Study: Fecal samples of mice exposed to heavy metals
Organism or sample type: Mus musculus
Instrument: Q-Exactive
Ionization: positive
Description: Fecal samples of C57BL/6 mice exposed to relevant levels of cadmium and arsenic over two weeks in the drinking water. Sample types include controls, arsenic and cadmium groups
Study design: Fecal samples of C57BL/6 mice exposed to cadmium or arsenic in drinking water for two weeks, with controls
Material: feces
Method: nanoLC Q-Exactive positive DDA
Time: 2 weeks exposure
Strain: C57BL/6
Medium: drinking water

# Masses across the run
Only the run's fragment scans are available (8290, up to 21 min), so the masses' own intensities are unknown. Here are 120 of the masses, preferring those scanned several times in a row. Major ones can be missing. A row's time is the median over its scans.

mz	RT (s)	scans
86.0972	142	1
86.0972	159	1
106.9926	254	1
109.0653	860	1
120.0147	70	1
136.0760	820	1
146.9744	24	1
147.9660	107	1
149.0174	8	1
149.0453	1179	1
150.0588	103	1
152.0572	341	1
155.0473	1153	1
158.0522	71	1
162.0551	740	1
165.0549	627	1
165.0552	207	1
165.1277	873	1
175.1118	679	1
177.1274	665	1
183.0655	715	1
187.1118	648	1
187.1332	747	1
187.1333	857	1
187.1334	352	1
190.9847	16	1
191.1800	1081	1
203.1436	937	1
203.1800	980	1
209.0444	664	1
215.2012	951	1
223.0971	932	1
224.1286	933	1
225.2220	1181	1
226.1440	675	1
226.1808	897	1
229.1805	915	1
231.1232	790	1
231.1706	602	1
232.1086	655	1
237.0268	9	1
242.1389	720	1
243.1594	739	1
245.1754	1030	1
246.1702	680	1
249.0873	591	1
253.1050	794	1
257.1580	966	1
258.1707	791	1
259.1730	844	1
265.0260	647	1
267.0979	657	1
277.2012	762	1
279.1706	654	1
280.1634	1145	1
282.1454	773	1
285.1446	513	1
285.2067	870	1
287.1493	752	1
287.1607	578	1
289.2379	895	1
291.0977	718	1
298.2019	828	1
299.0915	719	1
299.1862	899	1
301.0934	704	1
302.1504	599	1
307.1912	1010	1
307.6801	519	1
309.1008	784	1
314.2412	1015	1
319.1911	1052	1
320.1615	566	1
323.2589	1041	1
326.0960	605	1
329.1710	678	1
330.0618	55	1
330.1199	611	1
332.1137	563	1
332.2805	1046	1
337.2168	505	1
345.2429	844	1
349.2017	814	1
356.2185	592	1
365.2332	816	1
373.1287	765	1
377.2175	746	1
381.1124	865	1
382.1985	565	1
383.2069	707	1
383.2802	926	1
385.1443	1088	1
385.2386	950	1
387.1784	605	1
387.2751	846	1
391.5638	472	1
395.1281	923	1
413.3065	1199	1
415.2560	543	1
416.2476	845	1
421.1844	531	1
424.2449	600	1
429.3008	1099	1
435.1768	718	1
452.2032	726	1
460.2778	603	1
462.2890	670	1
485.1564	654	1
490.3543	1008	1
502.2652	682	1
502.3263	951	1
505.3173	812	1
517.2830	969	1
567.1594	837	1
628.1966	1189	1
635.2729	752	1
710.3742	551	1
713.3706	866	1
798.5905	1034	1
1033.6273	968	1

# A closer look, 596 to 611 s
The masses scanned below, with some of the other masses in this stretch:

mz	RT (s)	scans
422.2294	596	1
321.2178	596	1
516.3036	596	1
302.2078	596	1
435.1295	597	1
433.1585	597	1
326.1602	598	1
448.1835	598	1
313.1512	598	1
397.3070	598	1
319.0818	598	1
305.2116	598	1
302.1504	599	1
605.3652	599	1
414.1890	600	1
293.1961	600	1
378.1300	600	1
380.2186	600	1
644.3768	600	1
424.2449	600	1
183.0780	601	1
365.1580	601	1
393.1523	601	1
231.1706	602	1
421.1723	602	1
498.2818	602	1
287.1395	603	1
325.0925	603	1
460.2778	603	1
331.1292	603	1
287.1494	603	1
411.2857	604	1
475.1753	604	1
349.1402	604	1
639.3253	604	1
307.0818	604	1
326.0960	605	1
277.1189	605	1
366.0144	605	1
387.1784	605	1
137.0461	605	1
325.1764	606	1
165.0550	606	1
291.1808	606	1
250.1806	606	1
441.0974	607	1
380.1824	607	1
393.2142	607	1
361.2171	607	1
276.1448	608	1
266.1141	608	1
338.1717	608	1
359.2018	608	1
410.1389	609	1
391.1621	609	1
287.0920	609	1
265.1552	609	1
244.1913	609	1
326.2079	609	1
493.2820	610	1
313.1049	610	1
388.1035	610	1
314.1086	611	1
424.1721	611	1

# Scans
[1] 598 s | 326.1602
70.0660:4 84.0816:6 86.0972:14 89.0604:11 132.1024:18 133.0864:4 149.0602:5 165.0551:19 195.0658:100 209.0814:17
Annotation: Tentative composition C16H24NO6+. This scan alone may not settle the call. Estimated probability 0.74.
Peak assignments:
70.0660 C4H8N+
84.0816 C5H10N+
86.0972 C5H12N+
89.0604 C4H9O2+
132.1024 C6H14NO2+
133.0864 C6H13O3+
149.0602 C9H9O2+
165.0551 C9H9O3+
195.0658 C10H11O4+
209.0814 C11H13O4+

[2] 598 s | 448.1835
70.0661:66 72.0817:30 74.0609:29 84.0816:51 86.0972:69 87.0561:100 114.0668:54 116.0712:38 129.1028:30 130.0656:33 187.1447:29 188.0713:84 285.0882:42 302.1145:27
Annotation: By mass alone: 130.0656 C9H8N+, 116.0712 C5H10NO2+, 114.0668 C4H8N3O+, 87.0561 C3H7N2O+, 86.0972 C5H12N+, 84.0816 C5H10N+, 74.0609 C3H8NO+, 72.0817 C4H10N+, 70.0661 C4H8N+. Tentative formulas, best first: C20H26N5O7+, score 0.24.

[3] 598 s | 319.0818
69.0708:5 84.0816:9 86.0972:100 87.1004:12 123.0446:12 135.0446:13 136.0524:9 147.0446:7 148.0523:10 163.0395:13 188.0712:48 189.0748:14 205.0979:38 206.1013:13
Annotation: By mass alone: 86.0972 C5H12N+, 84.0816 C5H10N+, 69.0708 C5H9+.

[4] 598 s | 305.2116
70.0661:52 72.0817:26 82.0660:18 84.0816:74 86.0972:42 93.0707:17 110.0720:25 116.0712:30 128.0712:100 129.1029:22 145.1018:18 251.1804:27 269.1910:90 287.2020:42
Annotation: Neutral losses: H2O to 287.2020, 2 H2O to 269.1910, 3 H2O to 251.1804. By mass alone: 145.1018 C11H13+, 93.0707 C7H9+, 86.0972 C5H12N+, 84.0816 C5H10N+, 82.0660 C5H8N+, 72.0817 C4H10N+, 70.0661 C4H8N+.

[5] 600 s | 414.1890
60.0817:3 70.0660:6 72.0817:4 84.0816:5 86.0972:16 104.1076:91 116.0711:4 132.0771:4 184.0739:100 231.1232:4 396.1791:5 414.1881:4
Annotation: A weak lead: LPC 8:1;O2, C16H32NO9P, [M+H]+. Estimated probability 0.67.
Peak assignments:
70.0660 C4H8N+
84.0816 C5H10N+
86.0972 C5H12N+
104.1076 C5H14NO+
116.0711 C5H10NO2+
184.0739 C5H15NO4P+
396.1791 C16H31NO8P+
414.1881 C16H33NO9P+ precursor

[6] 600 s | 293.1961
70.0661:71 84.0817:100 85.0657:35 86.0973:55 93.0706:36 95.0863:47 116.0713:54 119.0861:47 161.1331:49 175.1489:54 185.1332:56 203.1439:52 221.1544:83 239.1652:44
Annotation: Neutral losses: 3 H2O to 239.1652. By mass alone: 116.0713 C5H10NO2+, 95.0863 C7H11+, 93.0706 C7H9+, 86.0973 C5H12N+, 85.0657 C5H9O+, 84.0817 C5H10N+, 70.0661 C4H8N+.

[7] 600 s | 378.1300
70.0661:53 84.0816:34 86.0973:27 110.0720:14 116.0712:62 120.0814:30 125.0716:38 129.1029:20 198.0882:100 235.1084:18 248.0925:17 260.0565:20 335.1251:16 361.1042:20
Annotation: Tentative composition C17H20N3O7+. Estimated probability 0.58.
Peak assignments:
70.0661 C4H8N+
84.0816 C5H10N+
86.0973 C5H12N+
110.0720 C5H8N3+
116.0712 C5H10NO2+
120.0814 C8H10N+
125.0716 C6H9N2O+
129.1029 C6H13N2O+
198.0882 C8H12N3O3+
235.1084 C12H15N2O3+
248.0925 C13H14NO4+
260.0565 C13H10NO5+
335.1251 C16H19N2O6+
361.1042 C17H17N2O7+

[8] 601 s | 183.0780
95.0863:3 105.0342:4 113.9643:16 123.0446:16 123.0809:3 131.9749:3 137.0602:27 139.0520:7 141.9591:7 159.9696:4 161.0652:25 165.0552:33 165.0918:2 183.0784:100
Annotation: Tentative composition C11H12NaO+. This ion alone may not settle the call. Much of the strong signal is not assigned to this ion.

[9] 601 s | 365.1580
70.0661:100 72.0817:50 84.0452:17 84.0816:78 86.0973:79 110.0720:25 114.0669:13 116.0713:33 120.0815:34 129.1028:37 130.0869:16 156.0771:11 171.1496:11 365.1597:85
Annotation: By mass alone: 156.0771 C6H10N3O2+, 120.0815 C8H10N+, 116.0713 C5H10NO2+, 114.0669 C4H8N3O+, 110.0720 C5H8N3+, 86.0973 C5H12N+, 84.0816 C5H10N+, 84.0452 C4H6NO+, 72.0817 C4H10N+, 70.0661 C4H8N+. Tentative formulas, best first: C15H21N6O5+, score 0.32.

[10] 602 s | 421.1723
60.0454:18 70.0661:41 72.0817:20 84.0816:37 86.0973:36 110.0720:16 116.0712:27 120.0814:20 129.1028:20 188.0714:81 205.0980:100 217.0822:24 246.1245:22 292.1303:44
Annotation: Tentatively NC(CCC(=O)O)C(=O)NC(CO)C(=O)NC(Cc1c[nH]c2ccccc12)C(=O)O or a related isomer (C19H24N4O7, [M+H]+). Estimated probability 0.52.
Peak assignments:
60.0454 C2H6NO+
70.0661 C4H8N+
72.0817 C4H10N+
84.0816 C5H10N+
86.0973 C5H12N+
110.0720 C5H8N3+
116.0712 C5H10NO2+
120.0814 C8H10N+
129.1028 C6H13N2O+
188.0714 C11H10NO2+
205.0980 C11H13N2O2+
217.0822 C8H13N2O5+
246.1245 C13H16N3O2+
292.1303 C14H18N3O4+

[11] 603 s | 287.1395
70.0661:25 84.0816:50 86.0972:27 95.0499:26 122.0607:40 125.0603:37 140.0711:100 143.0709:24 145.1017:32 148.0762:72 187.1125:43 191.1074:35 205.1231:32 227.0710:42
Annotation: Tentative formulas, best first: C16H19N2O3+, score 0.76. The first would be C16H18N2O3 as [M+H]+. If C16H19N2O3+: assigned ions: 227.0710 C14H11O3+, 205.1231 C13H17O2+, 191.1074 C12H15O2+, 187.1125 C13H15O+, 148.0762 C9H10NO+, 145.1017 C11H13+, 143.0709 C7H11O3+, 140.0711 C7H10NO2+, 125.0603 C7H9O2+, 122.0607 C7H8NO+, 95.0499 C6H7O+, 86.0972 C5H12N+, 84.0816 C5H10N+, 70.0661 C4H8N+.

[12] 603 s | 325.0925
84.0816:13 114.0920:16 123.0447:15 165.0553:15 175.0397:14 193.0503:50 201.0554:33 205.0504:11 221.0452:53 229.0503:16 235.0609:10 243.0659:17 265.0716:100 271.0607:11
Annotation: Neutral losses: 3 H2O to 271.0607, C2H4O2 to 265.0716, C5H8O4 to 193.0503. By mass alone: 114.0920 C6H12NO+, 84.0816 C5H10N+.

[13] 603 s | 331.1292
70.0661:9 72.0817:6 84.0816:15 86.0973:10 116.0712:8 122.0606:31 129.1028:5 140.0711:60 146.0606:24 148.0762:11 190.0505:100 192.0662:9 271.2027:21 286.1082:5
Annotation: Tentative composition C17H19N2O5+. Estimated probability 0.50.
Peak assignments:
70.0661 C4H8N+
72.0817 C4H10N+
84.0816 C5H10N+
86.0973 C5H12N+
116.0712 C5H10NO2+
122.0606 C7H8NO+
129.1028 C6H13N2O+
140.0711 C7H10NO2+
146.0606 C9H8NO+
148.0762 C9H10NO+
190.0505 C10H8NO3+
192.0662 C10H10NO3+
286.1082 C16H16NO4+

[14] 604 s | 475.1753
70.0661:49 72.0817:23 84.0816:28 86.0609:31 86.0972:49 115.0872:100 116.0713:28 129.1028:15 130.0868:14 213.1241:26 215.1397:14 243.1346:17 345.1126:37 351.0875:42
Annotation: By mass alone: 116.0713 C5H10NO2+, 115.0872 C5H11N2O+, 86.0972 C5H12N+, 86.0609 C4H8NO+, 84.0816 C5H10N+, 72.0817 C4H10N+, 70.0661 C4H8N+. Tentative formulas, best first: C20H31N2O9S+, score 0.21.

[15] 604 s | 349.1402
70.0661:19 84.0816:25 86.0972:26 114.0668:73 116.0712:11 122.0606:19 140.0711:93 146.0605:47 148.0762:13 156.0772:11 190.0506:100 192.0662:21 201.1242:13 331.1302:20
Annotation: Likely formula C17H20N2O6 ([M+H]+, ion C17H21N2O6+). Estimated probability 0.81.
Peak assignments:
70.0661 C4H8N+
84.0816 C5H10N+
86.0972 C5H12N+
122.0606 C7H8NO+
140.0711 C7H10NO2+
146.0605 C9H8NO+
148.0762 C9H10NO+
190.0506 C10H8NO3+
192.0662 C10H10NO3+
201.1242 C9H17N2O3+
331.1302 C17H19N2O5+

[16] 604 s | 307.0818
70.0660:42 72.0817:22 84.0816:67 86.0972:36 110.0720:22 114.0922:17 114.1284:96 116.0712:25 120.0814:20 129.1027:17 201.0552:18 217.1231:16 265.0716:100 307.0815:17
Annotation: Neutral losses: C2H2O to 265.0716. By mass alone: 120.0814 C8H10N+, 116.0712 C5H10NO2+, 114.0922 C6H12NO+, 110.0720 C5H8N3+, 86.0972 C5H12N+, 84.0816 C5H10N+, 72.0817 C4H10N+, 70.0660 C4H8N+.

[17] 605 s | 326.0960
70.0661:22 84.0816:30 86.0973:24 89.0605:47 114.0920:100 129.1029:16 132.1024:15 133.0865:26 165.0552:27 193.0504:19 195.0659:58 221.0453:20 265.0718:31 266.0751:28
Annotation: Neutral losses: C2H4O2 to 266.0751. By mass alone: 114.0920 C6H12NO+, 89.0605 C4H9O2+, 86.0973 C5H12N+, 84.0816 C5H10N+, 70.0661 C4H8N+.

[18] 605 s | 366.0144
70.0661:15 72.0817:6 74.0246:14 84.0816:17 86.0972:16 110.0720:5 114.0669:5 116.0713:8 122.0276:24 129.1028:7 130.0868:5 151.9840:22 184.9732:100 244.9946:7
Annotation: Tentative formulas, best first: C15H13ClN3O2S2+, score 0.81. The first would be C15H12ClN3O2S2 as [M+H]+. If C15H13ClN3O2S2+: fragments: 244.9946 C12H6ClN2S+, 184.9732 C7H5O2S2+, 151.9840 C3H6NO2S2+, 122.0276 C3H8NO2S+, 114.0669 C4H8N3O+, 110.0720 C5H8N3+, 74.0246 C2H4NO2+, 70.0661 C4H8N+.

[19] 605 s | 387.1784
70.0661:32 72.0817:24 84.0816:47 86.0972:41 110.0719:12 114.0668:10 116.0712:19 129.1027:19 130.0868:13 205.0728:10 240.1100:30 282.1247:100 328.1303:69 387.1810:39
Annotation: By mass alone: 116.0712 C5H10NO2+, 114.0668 C4H8N3O+, 110.0719 C5H8N3+, 86.0972 C5H12N+, 84.0816 C5H10N+, 72.0817 C4H10N+, 70.0661 C4H8N+. Tentative formulas, best first: C18H23N6O4+, score 0.24.

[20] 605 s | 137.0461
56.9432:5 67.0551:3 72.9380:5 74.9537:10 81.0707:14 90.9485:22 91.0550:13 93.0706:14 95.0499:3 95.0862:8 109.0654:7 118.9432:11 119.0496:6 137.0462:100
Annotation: Tentative composition C5H5N4O+.

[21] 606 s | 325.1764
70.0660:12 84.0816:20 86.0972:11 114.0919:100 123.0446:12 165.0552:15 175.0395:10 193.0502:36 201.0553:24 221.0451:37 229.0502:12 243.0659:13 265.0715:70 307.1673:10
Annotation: Tentative composition C16H25N2O5+. Estimated probability 0.84.
Peak assignments:
70.0660 C4H8N+
84.0816 C5H10N+
86.0972 C5H12N+
114.0919 C6H12NO+
123.0446 C7H7O2+
165.0552 C9H9O3+
175.0395 C10H7O3+
193.0502 C10H9O4+
307.1673 C16H23N2O4+

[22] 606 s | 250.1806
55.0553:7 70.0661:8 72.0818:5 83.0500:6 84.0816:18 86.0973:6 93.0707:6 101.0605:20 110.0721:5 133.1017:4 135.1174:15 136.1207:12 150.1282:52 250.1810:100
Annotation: Likely formula C15H23NO2 ([M+H]+, ion C15H24NO2+). Estimated probability 0.80.
Peak assignments:
55.0553 C4H7+
70.0661 C4H8N+
72.0818 C4H10N+
83.0500 C5H7O+
84.0816 C5H10N+
86.0973 C5H12N+
93.0707 C7H9+
101.0605 C5H9O2+
133.1017 C10H13+
135.1174 C10H15+
150.1282 C10H16N+
250.1810 C15H24NO2+ precursor

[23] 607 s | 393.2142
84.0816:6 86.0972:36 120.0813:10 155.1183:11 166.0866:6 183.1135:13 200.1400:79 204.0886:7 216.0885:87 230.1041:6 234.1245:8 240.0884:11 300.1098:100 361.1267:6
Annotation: The ion is C19H29N4O5+. Estimated probability 0.95. Class: Polypeptides.
Peak assignments:
84.0816 C5H10N+
86.0972 C5H12N+
120.0813 C8H10N+
155.1183 C8H15N2O+
166.0866 C9H12NO2+
183.1135 C9H15N2O2+
200.1400 C9H18N3O2+
204.0886 C8H14NO5+
216.0885 C9H14NO5+
230.1041 C10H16NO5+
234.1245 C12H16N3O2+
240.0884 C11H14NO5+

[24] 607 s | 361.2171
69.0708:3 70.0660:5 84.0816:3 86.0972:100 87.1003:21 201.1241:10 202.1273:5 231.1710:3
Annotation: Likely formula C16H29N3O6 ([M+H]+, ion C16H30N3O6+). What was isolated is the M+1 isotope of that ion. Estimated probability 0.81.

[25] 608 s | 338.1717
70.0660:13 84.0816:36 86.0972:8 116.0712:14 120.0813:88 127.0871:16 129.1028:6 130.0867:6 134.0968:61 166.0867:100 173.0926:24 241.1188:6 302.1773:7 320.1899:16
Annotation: Likely formula C16H23N3O5 ([M+H]+, ion C16H24N3O5+). Estimated probability 0.87.
Peak assignments:
70.0660 C4H8N+
84.0816 C5H10N+
86.0972 C5H12N+
116.0712 C5H10NO2+
120.0813 C8H10N+
127.0871 C6H11N2O+
129.1028 C6H13N2O+
130.0867 C6H12NO2+
134.0968 C9H12N+
166.0867 C9H12NO2+
173.0926 C7H13N2O3+
241.1188 C11H17N2O4+

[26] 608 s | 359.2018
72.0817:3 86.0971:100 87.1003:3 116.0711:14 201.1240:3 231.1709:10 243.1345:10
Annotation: Likely formula C16H27N3O6 ([M+H]+, ion C16H28N3O6+). Estimated probability 0.86. Class: Carboxylic acids and derivatives. What was isolated is the M+1 isotope of that ion.

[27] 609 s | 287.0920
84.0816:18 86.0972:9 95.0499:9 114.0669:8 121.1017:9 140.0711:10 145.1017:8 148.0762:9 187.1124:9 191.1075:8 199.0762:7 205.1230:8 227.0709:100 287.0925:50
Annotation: Neutral losses: C2H4O2 to 227.0709. By mass alone: 145.1017 C11H13+, 114.0669 C4H8N3O+, 95.0499 C6H7O+, 86.0972 C5H12N+, 84.0816 C5H10N+.

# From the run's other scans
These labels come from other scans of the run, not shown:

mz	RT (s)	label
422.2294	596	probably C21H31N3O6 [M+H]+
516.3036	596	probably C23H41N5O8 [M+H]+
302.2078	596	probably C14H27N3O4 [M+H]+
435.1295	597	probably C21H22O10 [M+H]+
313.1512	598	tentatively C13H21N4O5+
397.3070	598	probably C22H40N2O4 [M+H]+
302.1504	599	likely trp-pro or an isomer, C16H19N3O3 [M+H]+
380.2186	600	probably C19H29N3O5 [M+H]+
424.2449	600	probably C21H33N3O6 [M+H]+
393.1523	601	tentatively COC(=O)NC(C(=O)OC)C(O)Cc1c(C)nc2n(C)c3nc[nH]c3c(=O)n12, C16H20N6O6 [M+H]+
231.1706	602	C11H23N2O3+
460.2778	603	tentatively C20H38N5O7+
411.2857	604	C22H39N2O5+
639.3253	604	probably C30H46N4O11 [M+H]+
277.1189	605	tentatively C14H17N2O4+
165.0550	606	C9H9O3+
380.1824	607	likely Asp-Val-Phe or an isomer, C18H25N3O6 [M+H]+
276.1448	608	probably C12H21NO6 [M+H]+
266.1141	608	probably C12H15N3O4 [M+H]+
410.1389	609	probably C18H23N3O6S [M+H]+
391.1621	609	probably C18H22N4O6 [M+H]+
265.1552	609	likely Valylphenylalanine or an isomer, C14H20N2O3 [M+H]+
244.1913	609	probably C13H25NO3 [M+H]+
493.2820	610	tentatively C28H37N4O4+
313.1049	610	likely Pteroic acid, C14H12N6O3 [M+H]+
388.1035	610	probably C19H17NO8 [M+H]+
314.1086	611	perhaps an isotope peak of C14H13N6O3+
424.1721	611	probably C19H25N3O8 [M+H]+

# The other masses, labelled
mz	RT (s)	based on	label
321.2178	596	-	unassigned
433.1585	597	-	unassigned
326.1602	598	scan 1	tentatively C16H24NO6+
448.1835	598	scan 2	unassigned
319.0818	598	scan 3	unassigned
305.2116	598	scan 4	unassigned
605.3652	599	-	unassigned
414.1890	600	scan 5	tentatively LPC 8:1;O2, C16H32NO9P [M+H]+
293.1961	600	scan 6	unassigned
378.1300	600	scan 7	tentatively C17H20N3O7+
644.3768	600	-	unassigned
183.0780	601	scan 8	tentatively C11H12NaO+ (the spectrum may be mixed)
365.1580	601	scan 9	unassigned
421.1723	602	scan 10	tentatively NC(CCC(=O)O)C(=O)NC(CO)C(=O)NC(Cc1c[nH]c2ccccc12)C(=O)O or an isomer, C19H24N4O7 [M+H]+
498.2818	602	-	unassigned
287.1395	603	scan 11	unassigned
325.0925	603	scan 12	unassigned
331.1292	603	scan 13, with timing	probably [M+H-H2O]+ of the molecule that gives 349.1402 (C17H20N2O6)
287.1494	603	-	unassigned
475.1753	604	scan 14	unassigned
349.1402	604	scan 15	probably C17H20N2O6 [M+H]+
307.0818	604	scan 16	unassigned
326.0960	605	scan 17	unassigned
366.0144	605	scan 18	unassigned
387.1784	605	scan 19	unassigned
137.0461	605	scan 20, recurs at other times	tentatively C5H5N4O+ (perhaps background, or a peak's tail)
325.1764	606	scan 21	tentatively C16H25N2O5+
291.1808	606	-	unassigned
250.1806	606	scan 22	probably C15H23NO2 [M+H]+
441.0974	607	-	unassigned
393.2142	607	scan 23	C19H29N4O5+
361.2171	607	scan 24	perhaps an isotope peak of C16H30N3O6+
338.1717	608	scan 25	probably C16H23N3O5 [M+H]+
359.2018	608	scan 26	perhaps an isotope peak of C16H28N3O6+
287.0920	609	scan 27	unassigned
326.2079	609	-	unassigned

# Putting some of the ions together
- At 604 s, 2 masses probably come from one molecule, C17H20N2O6: 349.1402 [M+H]+ and 331.1292 [M+H-H2O]+.